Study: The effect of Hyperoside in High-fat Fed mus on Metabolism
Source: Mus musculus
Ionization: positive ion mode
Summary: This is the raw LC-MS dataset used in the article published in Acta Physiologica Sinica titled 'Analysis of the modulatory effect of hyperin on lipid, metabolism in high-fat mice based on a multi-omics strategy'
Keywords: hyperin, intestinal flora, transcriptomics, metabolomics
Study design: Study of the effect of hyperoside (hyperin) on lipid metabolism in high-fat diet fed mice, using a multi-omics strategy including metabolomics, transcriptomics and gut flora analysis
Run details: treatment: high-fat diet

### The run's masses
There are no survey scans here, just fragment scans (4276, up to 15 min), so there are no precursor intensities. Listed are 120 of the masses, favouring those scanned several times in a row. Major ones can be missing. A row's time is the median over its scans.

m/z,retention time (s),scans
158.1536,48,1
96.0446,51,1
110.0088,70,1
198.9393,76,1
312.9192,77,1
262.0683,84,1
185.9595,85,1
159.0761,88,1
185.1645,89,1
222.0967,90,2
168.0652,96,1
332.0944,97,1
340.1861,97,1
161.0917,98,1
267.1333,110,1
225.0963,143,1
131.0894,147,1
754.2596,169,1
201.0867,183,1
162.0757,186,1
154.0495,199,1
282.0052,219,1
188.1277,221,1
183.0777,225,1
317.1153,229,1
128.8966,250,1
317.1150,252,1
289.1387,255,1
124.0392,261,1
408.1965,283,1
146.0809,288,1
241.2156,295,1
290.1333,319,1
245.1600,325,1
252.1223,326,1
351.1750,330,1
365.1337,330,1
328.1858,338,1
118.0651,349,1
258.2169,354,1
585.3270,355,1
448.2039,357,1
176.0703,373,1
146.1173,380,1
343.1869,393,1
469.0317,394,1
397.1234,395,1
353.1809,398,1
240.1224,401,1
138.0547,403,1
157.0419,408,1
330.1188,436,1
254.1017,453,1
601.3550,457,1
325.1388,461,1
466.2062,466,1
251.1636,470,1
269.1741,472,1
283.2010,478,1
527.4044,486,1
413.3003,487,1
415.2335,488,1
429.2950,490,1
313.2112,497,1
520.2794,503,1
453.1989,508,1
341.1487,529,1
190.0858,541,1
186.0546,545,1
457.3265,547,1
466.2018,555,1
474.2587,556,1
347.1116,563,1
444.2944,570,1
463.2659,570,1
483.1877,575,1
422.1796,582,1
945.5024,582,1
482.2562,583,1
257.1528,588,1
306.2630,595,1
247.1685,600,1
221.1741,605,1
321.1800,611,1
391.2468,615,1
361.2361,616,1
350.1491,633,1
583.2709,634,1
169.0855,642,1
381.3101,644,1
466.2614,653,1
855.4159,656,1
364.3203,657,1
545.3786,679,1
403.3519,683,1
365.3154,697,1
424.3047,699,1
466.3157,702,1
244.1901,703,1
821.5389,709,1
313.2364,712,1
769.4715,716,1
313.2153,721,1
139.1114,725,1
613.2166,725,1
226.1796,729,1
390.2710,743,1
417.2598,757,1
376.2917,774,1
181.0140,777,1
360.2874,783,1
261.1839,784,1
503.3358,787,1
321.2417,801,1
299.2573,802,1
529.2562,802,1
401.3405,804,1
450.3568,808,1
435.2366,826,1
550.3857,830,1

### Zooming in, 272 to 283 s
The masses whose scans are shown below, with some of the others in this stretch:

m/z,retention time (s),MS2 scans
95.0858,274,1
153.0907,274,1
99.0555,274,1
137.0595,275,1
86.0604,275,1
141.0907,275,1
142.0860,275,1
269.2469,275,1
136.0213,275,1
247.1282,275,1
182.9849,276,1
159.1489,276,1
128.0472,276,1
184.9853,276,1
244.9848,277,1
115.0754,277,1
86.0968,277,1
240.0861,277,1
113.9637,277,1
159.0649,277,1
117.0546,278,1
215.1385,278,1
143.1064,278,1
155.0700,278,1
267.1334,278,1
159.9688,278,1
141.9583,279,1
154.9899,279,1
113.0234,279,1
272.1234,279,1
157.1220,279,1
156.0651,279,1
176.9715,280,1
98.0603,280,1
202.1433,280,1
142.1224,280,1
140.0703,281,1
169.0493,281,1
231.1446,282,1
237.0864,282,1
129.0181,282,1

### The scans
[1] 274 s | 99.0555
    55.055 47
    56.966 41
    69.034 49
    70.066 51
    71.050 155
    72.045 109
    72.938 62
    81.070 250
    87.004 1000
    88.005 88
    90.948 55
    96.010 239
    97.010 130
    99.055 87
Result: Losses from the precursor: HCN to 72.045. No formula scored well. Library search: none.

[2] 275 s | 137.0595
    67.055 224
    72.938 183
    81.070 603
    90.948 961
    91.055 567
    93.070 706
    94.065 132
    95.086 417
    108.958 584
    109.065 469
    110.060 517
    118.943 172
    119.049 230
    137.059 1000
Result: C8H9O2+; most likely C8H8O2 as [M+H]+. No structure assigned.

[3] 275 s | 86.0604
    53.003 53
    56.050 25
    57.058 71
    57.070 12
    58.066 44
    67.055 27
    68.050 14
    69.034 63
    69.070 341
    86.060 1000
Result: Losses from the precursor: NH3 to 69.034, CO to 58.066. No formula scored well. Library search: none.

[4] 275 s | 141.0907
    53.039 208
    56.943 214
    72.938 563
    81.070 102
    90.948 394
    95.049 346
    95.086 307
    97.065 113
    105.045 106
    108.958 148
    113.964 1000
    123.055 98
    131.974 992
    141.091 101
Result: Ion formula probably C8H13O2+. This spectrum alone may not be enough to confirm it. Some main peaks are unassigned, so the spectrum may be mixed.

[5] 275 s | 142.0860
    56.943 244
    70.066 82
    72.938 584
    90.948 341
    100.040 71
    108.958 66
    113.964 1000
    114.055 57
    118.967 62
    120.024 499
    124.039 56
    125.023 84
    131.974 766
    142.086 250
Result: Ion formula probably C7H12NO2+. Some main peaks are unassigned, so the spectrum may be mixed.

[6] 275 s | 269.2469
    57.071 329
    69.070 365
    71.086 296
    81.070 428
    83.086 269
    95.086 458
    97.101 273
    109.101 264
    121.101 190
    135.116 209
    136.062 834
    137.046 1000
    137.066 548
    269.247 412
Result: Low-mass fragments fit 109.101 C8H13+, 97.101 C7H13+, 95.086 C7H11+, 83.086 C6H11+, 81.070 C6H9+. No formula scored well. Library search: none.

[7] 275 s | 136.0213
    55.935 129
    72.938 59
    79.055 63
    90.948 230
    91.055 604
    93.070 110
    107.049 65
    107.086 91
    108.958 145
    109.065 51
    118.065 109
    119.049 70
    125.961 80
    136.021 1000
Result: Ion formula probably C7H6NS+. This spectrum alone may not be enough to confirm it.

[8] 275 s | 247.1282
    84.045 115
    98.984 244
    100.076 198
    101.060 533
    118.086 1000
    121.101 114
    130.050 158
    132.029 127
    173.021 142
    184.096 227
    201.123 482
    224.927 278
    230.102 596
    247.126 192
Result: Best formula C10H18N2O5 as [M+H]+; not identified further.
Annotated peaks:
- m/z 84.045 C4H6NO+
- m/z 100.076 C5H10NO+
- m/z 101.060 C5H9O2+
- m/z 118.086 C5H12NO2+
- m/z 121.101 C9H13+
- m/z 130.050 C5H8NO3+
- m/z 132.029 C4H6NO4+
- m/z 184.096 C9H14NO3+
- m/z 201.123 C9H17N2O3+
- m/z 230.102 C10H16NO5+
- m/z 247.126 C10H19N2O5+ precursor

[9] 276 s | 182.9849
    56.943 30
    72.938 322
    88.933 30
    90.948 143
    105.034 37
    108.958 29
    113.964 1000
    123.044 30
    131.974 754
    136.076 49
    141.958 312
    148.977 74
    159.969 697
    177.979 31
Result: Likely inorganic or metal-containing ion. Confidence 0.80.

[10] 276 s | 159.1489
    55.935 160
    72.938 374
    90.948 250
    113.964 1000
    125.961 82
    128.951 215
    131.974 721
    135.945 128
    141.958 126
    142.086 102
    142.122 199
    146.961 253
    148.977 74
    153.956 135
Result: The ion is C8H19N2O+. Some main peaks are unassigned, so the spectrum may be mixed.

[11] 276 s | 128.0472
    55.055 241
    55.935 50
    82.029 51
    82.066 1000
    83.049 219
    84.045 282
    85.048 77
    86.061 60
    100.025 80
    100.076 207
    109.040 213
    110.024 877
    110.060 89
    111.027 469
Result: Low-mass fragments fit 84.045 C4H6NO+, 83.049 C5H7O+, 82.029 C4H4NO+. Often a marker: 84.045 (glutamate or glutamine fragment); isomers are possible. No formula scored well. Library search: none.

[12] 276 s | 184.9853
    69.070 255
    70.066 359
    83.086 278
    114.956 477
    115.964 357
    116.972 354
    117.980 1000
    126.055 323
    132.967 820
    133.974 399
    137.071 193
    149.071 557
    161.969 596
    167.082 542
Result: No formula scored well. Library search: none.

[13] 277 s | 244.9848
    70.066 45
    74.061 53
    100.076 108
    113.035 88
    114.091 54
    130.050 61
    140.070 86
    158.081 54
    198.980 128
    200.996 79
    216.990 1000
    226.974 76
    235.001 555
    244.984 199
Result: Losses from the precursor: CO to 216.990, CH2O2 to 198.980. No formula scored well. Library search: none.

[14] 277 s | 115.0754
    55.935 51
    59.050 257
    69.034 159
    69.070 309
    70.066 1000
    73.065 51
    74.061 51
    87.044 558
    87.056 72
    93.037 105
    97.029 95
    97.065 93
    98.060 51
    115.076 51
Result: Losses from the precursor: C2H4 to 87.044, CH2O2 to 69.070, C2H6O to 69.034. Low-mass fragments fit 97.065 C6H9O+, 87.056 C3H7N2O+, 87.044 C4H7O2+. No formula scored well. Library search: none.

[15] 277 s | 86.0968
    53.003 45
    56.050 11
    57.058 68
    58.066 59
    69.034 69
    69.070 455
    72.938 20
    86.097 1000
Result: Losses from the precursor: NH3 to 69.070, C2H4 to 58.066. No formula scored well. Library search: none.

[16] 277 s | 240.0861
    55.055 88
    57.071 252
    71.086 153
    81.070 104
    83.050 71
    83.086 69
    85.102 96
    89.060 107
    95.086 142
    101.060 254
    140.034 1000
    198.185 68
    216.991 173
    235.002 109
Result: C11H14NO5+; most likely C11H13NO5 as [M+H]+. No structure assigned. Confidence 0.84.
Annotated peaks:
- m/z 55.055 C4H7+
- m/z 57.071 C4H9+
- m/z 71.086 C5H11+
- m/z 81.070 C6H9+
- m/z 83.050 C5H7O+
- m/z 83.086 C6H11+
- m/z 89.060 C4H9O2+
- m/z 95.086 C7H11+
- m/z 101.060 C5H9O2+
- m/z 140.034 C6H6NO3+

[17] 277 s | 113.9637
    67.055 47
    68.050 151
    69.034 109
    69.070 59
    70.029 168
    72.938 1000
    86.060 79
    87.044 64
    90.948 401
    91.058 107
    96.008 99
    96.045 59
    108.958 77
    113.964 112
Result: Reads as iron adduct ion (FeC2H4NO+). Confidence 0.97.

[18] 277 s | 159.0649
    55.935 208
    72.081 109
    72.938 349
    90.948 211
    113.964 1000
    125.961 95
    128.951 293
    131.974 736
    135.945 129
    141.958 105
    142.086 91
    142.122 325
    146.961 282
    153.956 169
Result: Ion formula probably C7H11O4+. This spectrum alone may not be enough to confirm it. Some main peaks are unassigned, so the spectrum may be mixed.

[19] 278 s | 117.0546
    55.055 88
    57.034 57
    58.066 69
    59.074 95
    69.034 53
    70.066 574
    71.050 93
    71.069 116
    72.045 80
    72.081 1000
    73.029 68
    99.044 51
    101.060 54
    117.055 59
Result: Low-mass fragments fit 101.060 C5H9O2+, 99.044 C5H7O2+, 72.045 C3H6NO+. No formula scored well. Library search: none.

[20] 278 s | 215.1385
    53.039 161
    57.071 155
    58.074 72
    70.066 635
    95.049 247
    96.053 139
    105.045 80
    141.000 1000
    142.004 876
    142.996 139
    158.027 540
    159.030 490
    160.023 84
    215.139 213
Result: Ion formula probably C10H19N2O3+. This spectrum alone may not be enough to confirm it. Some main peaks are unassigned, so the spectrum may be mixed.

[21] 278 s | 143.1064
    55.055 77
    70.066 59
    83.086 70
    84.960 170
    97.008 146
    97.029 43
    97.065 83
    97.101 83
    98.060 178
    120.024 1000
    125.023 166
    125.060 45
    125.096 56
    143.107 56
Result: Ion formula probably C8H15O2+. Some main peaks are unassigned, so the spectrum may be mixed.

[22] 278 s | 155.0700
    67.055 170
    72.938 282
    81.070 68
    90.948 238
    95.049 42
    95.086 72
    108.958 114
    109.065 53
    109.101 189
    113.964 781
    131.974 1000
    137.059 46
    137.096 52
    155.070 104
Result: The ion is C8H11O3+. Some main peaks are unassigned, so the spectrum may be mixed.

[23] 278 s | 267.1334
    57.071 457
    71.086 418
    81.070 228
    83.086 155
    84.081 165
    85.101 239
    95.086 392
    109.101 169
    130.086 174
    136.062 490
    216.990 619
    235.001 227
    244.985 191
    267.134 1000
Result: C13H19N2O4+; most likely C13H19N2O4 as [M]+. No structure assigned. Confidence 0.82.
Annotated peaks:
- m/z 57.071 C4H9+
- m/z 71.086 C5H11+
- m/z 81.070 C6H9+
- m/z 83.086 C6H11+
- m/z 84.081 C5H10N+
- m/z 85.101 C6H13+
- m/z 95.086 C7H11+
- m/z 109.101 C8H13+
- m/z 130.086 C6H12NO2+
- m/z 267.134 C13H19N2O4+ precursor
Possible structures for C13H19N2O4 [M]+ (probability):
- 0.22 CC(=O)NC(CCCC[n+]1cccc(O)c1)C(=O)O (in silico)
- 0.78 something else

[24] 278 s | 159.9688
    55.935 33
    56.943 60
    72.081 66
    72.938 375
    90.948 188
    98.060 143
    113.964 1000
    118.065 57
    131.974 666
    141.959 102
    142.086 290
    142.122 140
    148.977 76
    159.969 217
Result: Likely inorganic or metal-containing ion. Confidence 0.80.

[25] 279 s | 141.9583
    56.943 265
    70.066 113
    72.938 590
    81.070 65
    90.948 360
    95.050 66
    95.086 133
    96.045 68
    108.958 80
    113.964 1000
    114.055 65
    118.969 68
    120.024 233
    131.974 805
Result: Likely inorganic or metal-containing ion. Confidence 0.80.

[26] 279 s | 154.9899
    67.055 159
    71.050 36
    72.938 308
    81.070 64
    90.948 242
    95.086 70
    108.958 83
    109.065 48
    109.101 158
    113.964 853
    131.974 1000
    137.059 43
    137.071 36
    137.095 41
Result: Reads as iron adduct ion (FeC4H7N2O+). Confidence 0.92.

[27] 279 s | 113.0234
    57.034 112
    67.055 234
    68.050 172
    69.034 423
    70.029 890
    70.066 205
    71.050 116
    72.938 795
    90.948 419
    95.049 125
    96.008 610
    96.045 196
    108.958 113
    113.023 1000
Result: Losses from the precursor: CO2 to 69.034. No formula scored well. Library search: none.

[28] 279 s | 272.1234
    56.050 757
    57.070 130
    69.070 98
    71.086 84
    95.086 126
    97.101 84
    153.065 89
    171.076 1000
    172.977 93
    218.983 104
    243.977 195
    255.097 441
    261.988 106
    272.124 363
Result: The ion is C11H18N3O5+. Confidence 0.99.
Annotated peaks:
- m/z 56.050 C3H6N+
- m/z 57.070 C4H9+
- m/z 69.070 C5H9+
- m/z 71.086 C5H11+
- m/z 95.086 C7H11+
- m/z 97.101 C7H13+
- m/z 153.065 C7H9N2O2+
- m/z 171.076 C7H11N2O3+
- m/z 255.097 C11H15N2O5+
- m/z 272.124 C11H18N3O5+ precursor

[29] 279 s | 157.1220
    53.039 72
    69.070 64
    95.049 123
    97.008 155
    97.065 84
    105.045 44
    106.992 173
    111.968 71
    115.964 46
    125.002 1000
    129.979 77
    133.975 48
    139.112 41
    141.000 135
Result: C9H17O2+; most likely C9H16O2 as [M+H]+. No structure assigned. Some main peaks are unassigned, so the spectrum may be mixed.

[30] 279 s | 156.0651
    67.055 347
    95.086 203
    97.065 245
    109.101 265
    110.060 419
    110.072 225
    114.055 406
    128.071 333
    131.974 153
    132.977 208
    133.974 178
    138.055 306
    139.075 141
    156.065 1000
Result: Ion formula probably C7H10NO3+. Confidence 0.68.
Annotated peaks:
- m/z 67.055 C5H7+
- m/z 97.065 C6H9O+
- m/z 110.060 C6H8NO+
- m/z 114.055 C5H8NO2+
- m/z 128.071 C6H10NO2+
- m/z 138.055 C7H8NO2+
- m/z 156.065 C7H10NO3+ precursor

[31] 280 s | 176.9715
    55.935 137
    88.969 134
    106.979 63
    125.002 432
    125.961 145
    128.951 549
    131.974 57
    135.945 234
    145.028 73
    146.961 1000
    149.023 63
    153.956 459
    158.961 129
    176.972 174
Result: Likely inorganic or metal-containing ion. Confidence 0.80.

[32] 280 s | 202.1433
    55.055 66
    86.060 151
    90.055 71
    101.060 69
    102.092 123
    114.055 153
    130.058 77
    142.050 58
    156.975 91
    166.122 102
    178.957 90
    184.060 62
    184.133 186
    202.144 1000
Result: The ion is C10H20NO3+. Confidence 0.98.
Annotated peaks:
- m/z 55.055 C4H7+
- m/z 86.060 C4H8NO+
- m/z 90.055 C3H8NO2+
- m/z 101.060 C5H9O2+
- m/z 102.092 C5H12NO+
- m/z 114.055 C5H8NO2+
- m/z 166.122 C10H16NO+
- m/z 184.133 C10H18NO2+
- m/z 202.144 C10H20NO3+ precursor

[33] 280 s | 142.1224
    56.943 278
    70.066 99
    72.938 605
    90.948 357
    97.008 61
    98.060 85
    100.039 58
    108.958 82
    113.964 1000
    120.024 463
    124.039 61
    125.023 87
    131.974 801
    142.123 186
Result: Likely inorganic or metal-containing ion. Confidence 0.80.

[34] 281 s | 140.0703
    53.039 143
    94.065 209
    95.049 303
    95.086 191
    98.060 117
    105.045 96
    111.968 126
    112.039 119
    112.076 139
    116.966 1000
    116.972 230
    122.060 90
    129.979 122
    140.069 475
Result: C7H10NO2+; most likely C7H9NO2 as [M+H]+. No structure assigned.

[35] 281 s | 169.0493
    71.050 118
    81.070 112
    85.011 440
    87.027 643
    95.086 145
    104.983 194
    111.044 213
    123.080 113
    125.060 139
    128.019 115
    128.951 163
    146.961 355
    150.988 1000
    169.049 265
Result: C8H9O4+; most likely C8H8O4 as [M+H]+. No structure assigned.

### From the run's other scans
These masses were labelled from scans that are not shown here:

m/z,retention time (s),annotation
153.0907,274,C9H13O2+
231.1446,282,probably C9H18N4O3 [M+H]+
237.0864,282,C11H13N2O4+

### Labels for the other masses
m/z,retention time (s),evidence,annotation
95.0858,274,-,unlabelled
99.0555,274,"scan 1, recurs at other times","unlabelled (perhaps background, or a peak's tail)"
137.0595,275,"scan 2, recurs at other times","probably C8H8O2 [M+H]+ (perhaps background, or a peak's tail)"
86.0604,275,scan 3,unlabelled
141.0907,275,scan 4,tentatively C8H13O2+ (the spectrum may be mixed)
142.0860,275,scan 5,tentatively C7H12NO2+ (the spectrum may be mixed)
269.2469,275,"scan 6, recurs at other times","unlabelled (perhaps background, or a peak's tail)"
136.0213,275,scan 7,tentatively C7H6NS+
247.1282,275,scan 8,probably C10H18N2O5 [M+H]+
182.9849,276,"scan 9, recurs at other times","probably an inorganic or metal-containing ion (perhaps background, or a peak's tail)"
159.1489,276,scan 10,probably C8H19N2O+ (the spectrum may be mixed)
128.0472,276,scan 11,unlabelled
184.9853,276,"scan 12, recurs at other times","unlabelled (perhaps background, or a peak's tail)"
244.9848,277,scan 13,unlabelled
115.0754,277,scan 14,unlabelled
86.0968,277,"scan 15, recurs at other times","unlabelled (perhaps background, or a peak's tail)"
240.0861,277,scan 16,probably C11H13NO5 [M+H]+
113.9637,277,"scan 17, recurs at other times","probably an iron adduct ion (perhaps background, or a peak's tail)"
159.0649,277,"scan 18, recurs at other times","tentatively C7H11O4+ (the spectrum may be mixed) (perhaps background, or a peak's tail)"
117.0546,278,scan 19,unlabelled
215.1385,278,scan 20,tentatively C10H19N2O3+ (the spectrum may be mixed)
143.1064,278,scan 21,tentatively C8H15O2+ (the spectrum may be mixed)
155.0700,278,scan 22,probably C8H11O3+ (the spectrum may be mixed)
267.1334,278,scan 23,probably C13H19N2O4 [M]+
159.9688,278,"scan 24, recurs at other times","probably an inorganic or metal-containing ion (perhaps background, or a peak's tail)"
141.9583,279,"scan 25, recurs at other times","probably an inorganic or metal-containing ion (perhaps background, or a peak's tail)"
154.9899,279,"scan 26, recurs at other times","probably an iron adduct ion (perhaps background, or a peak's tail)"
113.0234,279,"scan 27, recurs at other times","unlabelled (perhaps background, or a peak's tail)"
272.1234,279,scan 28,C11H18N3O5+
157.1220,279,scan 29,probably C9H16O2 [M+H]+ (the spectrum may be mixed)
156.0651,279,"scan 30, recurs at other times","tentatively C7H10NO3+ (perhaps background, or a peak's tail)"
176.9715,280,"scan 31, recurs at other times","probably an inorganic or metal-containing ion (perhaps background, or a peak's tail)"
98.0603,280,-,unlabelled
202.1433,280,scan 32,C10H20NO3+
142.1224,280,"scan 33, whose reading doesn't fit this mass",unlabelled
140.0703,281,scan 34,probably C7H9NO2 [M+H]+
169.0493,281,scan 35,probably C8H8O4 [M+H]+
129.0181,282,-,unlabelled